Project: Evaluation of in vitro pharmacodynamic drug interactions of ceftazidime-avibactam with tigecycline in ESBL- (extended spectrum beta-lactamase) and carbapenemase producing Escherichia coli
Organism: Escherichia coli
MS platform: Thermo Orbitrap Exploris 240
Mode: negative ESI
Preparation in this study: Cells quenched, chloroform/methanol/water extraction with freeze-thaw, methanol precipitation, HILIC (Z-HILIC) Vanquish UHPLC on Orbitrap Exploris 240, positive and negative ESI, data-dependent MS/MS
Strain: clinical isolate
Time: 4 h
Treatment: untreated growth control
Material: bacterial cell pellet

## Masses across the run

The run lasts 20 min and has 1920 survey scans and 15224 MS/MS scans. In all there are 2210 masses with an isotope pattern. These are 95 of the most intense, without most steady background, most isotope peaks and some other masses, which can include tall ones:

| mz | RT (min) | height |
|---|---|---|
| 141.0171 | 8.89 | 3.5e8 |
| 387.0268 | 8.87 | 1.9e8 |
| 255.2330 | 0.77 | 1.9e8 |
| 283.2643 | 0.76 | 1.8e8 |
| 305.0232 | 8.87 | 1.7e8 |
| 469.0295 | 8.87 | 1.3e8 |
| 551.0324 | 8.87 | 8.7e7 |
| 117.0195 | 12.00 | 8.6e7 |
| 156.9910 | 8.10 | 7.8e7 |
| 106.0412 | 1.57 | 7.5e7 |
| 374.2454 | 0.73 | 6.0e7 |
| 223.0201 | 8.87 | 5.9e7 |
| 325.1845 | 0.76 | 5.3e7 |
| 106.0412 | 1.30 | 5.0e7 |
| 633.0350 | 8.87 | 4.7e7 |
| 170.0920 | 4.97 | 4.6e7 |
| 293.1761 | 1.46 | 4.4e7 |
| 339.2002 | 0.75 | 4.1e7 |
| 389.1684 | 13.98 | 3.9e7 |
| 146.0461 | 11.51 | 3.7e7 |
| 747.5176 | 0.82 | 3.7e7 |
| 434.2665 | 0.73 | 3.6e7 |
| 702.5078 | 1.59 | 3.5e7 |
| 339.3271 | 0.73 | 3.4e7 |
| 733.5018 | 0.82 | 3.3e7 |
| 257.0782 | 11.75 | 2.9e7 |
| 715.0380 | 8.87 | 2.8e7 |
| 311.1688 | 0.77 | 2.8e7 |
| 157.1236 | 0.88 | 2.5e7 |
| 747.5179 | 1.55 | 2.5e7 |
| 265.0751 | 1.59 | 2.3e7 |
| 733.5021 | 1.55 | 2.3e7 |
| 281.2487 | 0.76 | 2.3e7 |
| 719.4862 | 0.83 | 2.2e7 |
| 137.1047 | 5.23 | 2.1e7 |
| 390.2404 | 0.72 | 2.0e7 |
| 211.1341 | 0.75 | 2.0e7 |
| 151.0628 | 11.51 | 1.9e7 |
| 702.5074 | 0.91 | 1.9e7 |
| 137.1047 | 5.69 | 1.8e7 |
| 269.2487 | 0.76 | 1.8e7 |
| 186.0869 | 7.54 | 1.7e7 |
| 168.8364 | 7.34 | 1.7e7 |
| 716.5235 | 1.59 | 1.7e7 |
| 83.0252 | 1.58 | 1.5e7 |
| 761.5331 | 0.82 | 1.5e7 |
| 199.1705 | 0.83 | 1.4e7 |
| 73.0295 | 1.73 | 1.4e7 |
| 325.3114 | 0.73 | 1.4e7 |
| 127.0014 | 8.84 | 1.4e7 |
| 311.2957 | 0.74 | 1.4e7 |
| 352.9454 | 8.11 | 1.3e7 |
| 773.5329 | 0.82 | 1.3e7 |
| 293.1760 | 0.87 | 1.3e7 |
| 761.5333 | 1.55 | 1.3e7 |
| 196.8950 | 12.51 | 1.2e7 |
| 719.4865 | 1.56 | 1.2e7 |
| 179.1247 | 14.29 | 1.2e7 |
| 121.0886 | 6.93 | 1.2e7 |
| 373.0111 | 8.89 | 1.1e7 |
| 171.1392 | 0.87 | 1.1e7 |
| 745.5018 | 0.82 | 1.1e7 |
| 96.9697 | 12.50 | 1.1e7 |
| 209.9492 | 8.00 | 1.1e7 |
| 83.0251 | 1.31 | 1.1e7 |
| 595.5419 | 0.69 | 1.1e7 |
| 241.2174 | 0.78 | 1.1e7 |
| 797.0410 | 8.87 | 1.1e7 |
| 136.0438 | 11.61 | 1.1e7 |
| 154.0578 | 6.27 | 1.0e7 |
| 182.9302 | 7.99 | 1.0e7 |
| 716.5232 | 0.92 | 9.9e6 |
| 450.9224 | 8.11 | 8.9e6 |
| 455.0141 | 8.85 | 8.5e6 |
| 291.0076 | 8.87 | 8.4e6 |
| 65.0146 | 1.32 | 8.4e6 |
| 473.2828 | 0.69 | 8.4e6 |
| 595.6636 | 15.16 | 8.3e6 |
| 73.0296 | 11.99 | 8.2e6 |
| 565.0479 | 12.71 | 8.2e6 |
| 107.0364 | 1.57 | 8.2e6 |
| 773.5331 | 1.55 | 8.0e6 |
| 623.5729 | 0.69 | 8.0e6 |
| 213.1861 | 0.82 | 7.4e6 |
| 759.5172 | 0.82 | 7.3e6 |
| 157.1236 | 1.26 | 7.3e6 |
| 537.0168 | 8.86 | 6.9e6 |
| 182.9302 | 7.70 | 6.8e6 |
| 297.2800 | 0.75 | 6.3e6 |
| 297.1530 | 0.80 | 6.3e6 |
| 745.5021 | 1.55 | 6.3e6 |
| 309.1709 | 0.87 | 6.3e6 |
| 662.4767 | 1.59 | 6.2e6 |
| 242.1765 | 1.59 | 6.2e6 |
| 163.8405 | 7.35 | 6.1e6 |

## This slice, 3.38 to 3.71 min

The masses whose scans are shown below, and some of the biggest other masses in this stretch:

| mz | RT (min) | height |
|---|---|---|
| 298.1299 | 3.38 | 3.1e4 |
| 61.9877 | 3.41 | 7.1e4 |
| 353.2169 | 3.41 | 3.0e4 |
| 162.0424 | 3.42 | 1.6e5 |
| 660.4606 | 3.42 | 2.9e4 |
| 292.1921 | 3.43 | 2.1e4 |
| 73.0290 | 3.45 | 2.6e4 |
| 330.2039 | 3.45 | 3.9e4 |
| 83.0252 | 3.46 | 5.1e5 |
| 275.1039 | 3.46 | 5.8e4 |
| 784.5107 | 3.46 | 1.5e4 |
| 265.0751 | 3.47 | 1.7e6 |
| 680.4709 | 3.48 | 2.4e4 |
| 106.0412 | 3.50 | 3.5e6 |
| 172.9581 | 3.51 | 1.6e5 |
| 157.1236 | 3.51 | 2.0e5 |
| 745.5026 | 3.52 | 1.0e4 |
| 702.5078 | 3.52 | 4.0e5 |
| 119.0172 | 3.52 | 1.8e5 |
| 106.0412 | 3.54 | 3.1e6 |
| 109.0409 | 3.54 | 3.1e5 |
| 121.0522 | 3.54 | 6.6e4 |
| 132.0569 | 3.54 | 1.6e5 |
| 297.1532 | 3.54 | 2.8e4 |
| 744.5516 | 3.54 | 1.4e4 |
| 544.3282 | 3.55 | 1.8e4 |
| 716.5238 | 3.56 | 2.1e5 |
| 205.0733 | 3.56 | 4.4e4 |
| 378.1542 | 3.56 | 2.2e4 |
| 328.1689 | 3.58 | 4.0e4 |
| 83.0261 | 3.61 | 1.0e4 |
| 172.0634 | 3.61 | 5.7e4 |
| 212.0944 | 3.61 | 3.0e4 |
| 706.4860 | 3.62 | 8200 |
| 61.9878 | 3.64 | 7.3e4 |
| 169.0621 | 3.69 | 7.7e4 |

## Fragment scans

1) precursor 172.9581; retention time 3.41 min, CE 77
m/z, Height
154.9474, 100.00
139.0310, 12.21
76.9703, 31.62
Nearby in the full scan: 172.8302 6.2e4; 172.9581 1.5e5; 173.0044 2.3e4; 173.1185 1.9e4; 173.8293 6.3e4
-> Losses from the precursor: H2O to 154.9474. The ion is C2H5O5S2-. A better scan would help confirm this.

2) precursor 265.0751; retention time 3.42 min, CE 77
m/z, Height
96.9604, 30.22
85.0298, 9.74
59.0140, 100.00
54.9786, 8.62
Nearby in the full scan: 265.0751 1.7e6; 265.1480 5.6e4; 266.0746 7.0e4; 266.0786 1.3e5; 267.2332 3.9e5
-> C10H17O6S-; most likely C10H18O6S as [M-H]-. No structure assigned. A better scan would help confirm this.

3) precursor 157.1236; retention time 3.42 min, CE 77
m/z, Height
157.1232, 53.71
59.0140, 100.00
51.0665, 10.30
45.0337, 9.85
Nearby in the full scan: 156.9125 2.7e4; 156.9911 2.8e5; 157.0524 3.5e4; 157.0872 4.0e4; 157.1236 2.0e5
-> C9H17O2-; most likely C9H18O2 as [M-H]-. No structure assigned. The spectrum may be mixed.
Chance of each structure for C9H18O2 [M-H]-: 0.28 Heptyl acetate, CCCCCCCOC(C)=O; 0.72 something else

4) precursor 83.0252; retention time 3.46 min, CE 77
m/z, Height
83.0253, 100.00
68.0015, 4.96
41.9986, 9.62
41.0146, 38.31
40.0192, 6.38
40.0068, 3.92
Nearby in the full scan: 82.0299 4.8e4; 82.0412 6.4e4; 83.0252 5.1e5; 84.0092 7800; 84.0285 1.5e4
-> C3H3N2O-; most likely C3H4N2O as [M-H]-. No structure assigned.
Chance of each structure for C3H4N2O [M-H]-: 0.25 N-cyanoacetamide, CC(=O)NC#N; 0.75 something else

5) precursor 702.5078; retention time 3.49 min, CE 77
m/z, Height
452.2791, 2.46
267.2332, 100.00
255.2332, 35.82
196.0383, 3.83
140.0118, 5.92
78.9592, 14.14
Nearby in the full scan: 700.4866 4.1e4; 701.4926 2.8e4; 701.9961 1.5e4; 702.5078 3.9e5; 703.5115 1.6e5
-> PE 16:0_17:1, C38H74NO8P, [M-H]-; phosphatidylethanolamine by its class-specific fragments.

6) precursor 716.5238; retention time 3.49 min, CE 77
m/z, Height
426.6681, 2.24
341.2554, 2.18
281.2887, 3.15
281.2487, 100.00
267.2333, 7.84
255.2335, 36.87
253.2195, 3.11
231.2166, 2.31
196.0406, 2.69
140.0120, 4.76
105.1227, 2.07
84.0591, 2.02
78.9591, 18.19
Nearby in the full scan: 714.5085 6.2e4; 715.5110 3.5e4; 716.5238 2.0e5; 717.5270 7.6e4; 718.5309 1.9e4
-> [M-H]- of PE 16:0_18:1, C39H76NO8P (rule-based lipid annotation).

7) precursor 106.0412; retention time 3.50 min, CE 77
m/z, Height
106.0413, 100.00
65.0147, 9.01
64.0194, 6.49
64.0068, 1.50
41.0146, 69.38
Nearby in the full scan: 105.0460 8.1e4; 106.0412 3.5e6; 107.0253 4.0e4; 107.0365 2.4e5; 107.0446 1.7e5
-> C5H4N3-; most likely C5H5N3 as [M-H]-. No structure assigned.
Chance of each structure for C5H5N3 [M-H]-: 0.11 5-ethynyl-1H-imidazol-2-amine, C#Cc1cnc(N)[nH]1; 0.04 CC(CC#N)=NC#N (in silico); 0.85 something else

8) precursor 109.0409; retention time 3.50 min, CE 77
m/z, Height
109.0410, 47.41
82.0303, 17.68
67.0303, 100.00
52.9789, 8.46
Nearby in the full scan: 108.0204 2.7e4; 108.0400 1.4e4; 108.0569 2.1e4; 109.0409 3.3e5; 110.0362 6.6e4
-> The ion is C5H5N2O-.

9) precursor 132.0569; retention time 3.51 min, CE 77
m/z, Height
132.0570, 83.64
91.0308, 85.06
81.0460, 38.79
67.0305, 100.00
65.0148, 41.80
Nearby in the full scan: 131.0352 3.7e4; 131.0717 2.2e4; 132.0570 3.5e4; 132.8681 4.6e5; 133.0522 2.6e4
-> C7H6N3-; most likely C7H7N3 as [M-H]-. No structure assigned.

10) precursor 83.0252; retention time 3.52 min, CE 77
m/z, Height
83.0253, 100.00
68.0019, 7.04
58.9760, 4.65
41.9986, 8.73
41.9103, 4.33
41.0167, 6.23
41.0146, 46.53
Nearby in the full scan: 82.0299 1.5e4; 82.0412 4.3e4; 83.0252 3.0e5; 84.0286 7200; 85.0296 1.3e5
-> C3H3N2O-; most likely C3H4N2O as [M-H]-. No structure assigned.
Chance of each structure for C3H4N2O [M-H]-: 0.29 N-cyanoacetamide, CC(=O)NC#N; 0.71 something else

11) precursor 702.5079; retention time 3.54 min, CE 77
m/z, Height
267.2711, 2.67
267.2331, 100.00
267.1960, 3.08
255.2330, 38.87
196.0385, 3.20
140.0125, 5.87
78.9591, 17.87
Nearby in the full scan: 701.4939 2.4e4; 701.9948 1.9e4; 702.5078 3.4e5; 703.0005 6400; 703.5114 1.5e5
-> Level 3: PE 16:0_17:1 | C38H74NO8P | [M-H]-.

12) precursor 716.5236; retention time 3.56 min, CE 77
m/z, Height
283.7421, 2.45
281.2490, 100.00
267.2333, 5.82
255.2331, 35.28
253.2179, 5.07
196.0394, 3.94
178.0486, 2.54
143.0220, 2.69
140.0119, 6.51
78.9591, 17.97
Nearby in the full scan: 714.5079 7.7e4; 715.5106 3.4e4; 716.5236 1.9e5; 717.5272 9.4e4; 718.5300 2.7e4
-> [M-H]- of PE 16:0_18:1, C39H76NO8P (rule-based lipid annotation).

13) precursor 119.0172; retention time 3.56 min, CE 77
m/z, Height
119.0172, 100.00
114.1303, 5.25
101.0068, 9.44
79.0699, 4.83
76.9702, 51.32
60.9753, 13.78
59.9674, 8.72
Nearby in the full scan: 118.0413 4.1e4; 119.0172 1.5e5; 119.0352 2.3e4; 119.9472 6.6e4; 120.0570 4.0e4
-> Best ion formula, uncertain: C4H7O2S-. Class: Sulfonyls.

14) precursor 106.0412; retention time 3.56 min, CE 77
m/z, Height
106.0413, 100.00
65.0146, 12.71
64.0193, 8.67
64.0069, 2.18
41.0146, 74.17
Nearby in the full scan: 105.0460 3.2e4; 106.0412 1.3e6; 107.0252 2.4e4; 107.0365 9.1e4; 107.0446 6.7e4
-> The ion is C5H4N3-.

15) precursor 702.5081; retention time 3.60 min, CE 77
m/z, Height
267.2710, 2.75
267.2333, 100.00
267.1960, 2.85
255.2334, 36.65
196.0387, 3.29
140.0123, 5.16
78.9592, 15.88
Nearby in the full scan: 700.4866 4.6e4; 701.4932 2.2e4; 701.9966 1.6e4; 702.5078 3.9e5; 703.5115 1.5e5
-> The fragments point to phosphatidylethanolamine: PE 16:0_17:1, C38H74NO8P, [M-H]-.

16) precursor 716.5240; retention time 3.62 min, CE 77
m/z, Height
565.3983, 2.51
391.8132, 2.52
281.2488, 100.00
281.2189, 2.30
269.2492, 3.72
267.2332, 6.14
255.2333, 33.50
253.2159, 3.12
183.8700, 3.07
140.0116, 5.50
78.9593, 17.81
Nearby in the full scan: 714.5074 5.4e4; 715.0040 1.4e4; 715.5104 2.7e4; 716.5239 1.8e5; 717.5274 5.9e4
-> [M-H]- of PE 16:0_18:1, C39H76NO8P (rule-based lipid annotation). Chain lengths come from the fragments; sn-positions and double-bond positions are open.

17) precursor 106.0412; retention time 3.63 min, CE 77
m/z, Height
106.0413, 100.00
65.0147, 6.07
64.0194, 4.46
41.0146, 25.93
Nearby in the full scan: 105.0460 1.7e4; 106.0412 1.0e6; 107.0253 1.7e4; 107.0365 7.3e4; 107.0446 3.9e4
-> C5H4N3-; most likely C5H5N3 as [M-H]-. No structure assigned.
Chance of each structure for C5H5N3 [M-H]-: 0.11 5-ethynyl-1H-imidazol-2-amine, C#Cc1cnc(N)[nH]1; 0.04 CC(CC#N)=NC#N (in silico); 0.85 something else

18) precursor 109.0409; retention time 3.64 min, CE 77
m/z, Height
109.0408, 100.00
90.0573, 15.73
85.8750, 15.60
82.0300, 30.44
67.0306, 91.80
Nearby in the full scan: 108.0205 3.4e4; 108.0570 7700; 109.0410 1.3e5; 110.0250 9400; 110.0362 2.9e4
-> The ion is C5H5N2O-.

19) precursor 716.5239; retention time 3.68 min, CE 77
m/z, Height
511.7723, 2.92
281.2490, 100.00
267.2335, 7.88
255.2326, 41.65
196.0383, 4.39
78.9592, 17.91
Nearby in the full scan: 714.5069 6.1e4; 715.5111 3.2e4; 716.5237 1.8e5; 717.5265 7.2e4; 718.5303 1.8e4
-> Fragments are those of a phosphatidylethanolamine. Mass fits PE 16:0_18:1, C39H76NO8P, as [M-H]-.

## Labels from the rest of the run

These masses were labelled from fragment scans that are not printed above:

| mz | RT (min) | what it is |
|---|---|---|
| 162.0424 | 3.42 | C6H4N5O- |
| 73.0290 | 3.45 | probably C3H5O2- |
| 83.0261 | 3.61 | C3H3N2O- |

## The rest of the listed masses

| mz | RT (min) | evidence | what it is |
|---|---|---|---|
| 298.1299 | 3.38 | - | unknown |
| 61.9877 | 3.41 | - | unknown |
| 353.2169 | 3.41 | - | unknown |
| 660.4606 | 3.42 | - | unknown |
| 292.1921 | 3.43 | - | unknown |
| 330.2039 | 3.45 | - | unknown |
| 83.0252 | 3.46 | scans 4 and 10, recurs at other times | probably C3H4N2O [M-H]- (perhaps background, or a peak's tail) |
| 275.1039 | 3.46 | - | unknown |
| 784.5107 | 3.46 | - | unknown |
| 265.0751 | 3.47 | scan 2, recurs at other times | probably C10H18O6S [M-H]- (perhaps background, or a peak's tail) |
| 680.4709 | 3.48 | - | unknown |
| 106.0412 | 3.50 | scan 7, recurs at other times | probably C5H5N3 [M-H]- (perhaps background, or a peak's tail) |
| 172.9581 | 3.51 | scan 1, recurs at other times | probably C2H5O5S2- (perhaps background, or a peak's tail) |
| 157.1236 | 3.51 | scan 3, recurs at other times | probably C9H18O2 [M-H]- (the spectrum may be mixed) (perhaps background, or a peak's tail) |
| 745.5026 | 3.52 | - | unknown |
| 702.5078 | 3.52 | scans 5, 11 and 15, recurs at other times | PE 16:0_17:1, C38H74NO8P [M-H]- (perhaps background, or a peak's tail) |
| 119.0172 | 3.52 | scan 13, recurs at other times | tentatively C4H7O2S- (perhaps background, or a peak's tail) |
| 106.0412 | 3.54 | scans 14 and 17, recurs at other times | probably C5H5N3 [M-H]- (perhaps background, or a peak's tail) |
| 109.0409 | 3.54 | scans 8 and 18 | C5H5N2O- |
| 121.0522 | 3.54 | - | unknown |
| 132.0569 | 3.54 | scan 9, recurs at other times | probably C7H7N3 [M-H]- (perhaps background, or a peak's tail) |
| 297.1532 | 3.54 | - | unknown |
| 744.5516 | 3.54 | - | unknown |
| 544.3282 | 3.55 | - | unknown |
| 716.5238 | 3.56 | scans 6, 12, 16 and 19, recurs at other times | PE 16:0_18:1, C39H76NO8P [M-H]- (perhaps background, or a peak's tail) |
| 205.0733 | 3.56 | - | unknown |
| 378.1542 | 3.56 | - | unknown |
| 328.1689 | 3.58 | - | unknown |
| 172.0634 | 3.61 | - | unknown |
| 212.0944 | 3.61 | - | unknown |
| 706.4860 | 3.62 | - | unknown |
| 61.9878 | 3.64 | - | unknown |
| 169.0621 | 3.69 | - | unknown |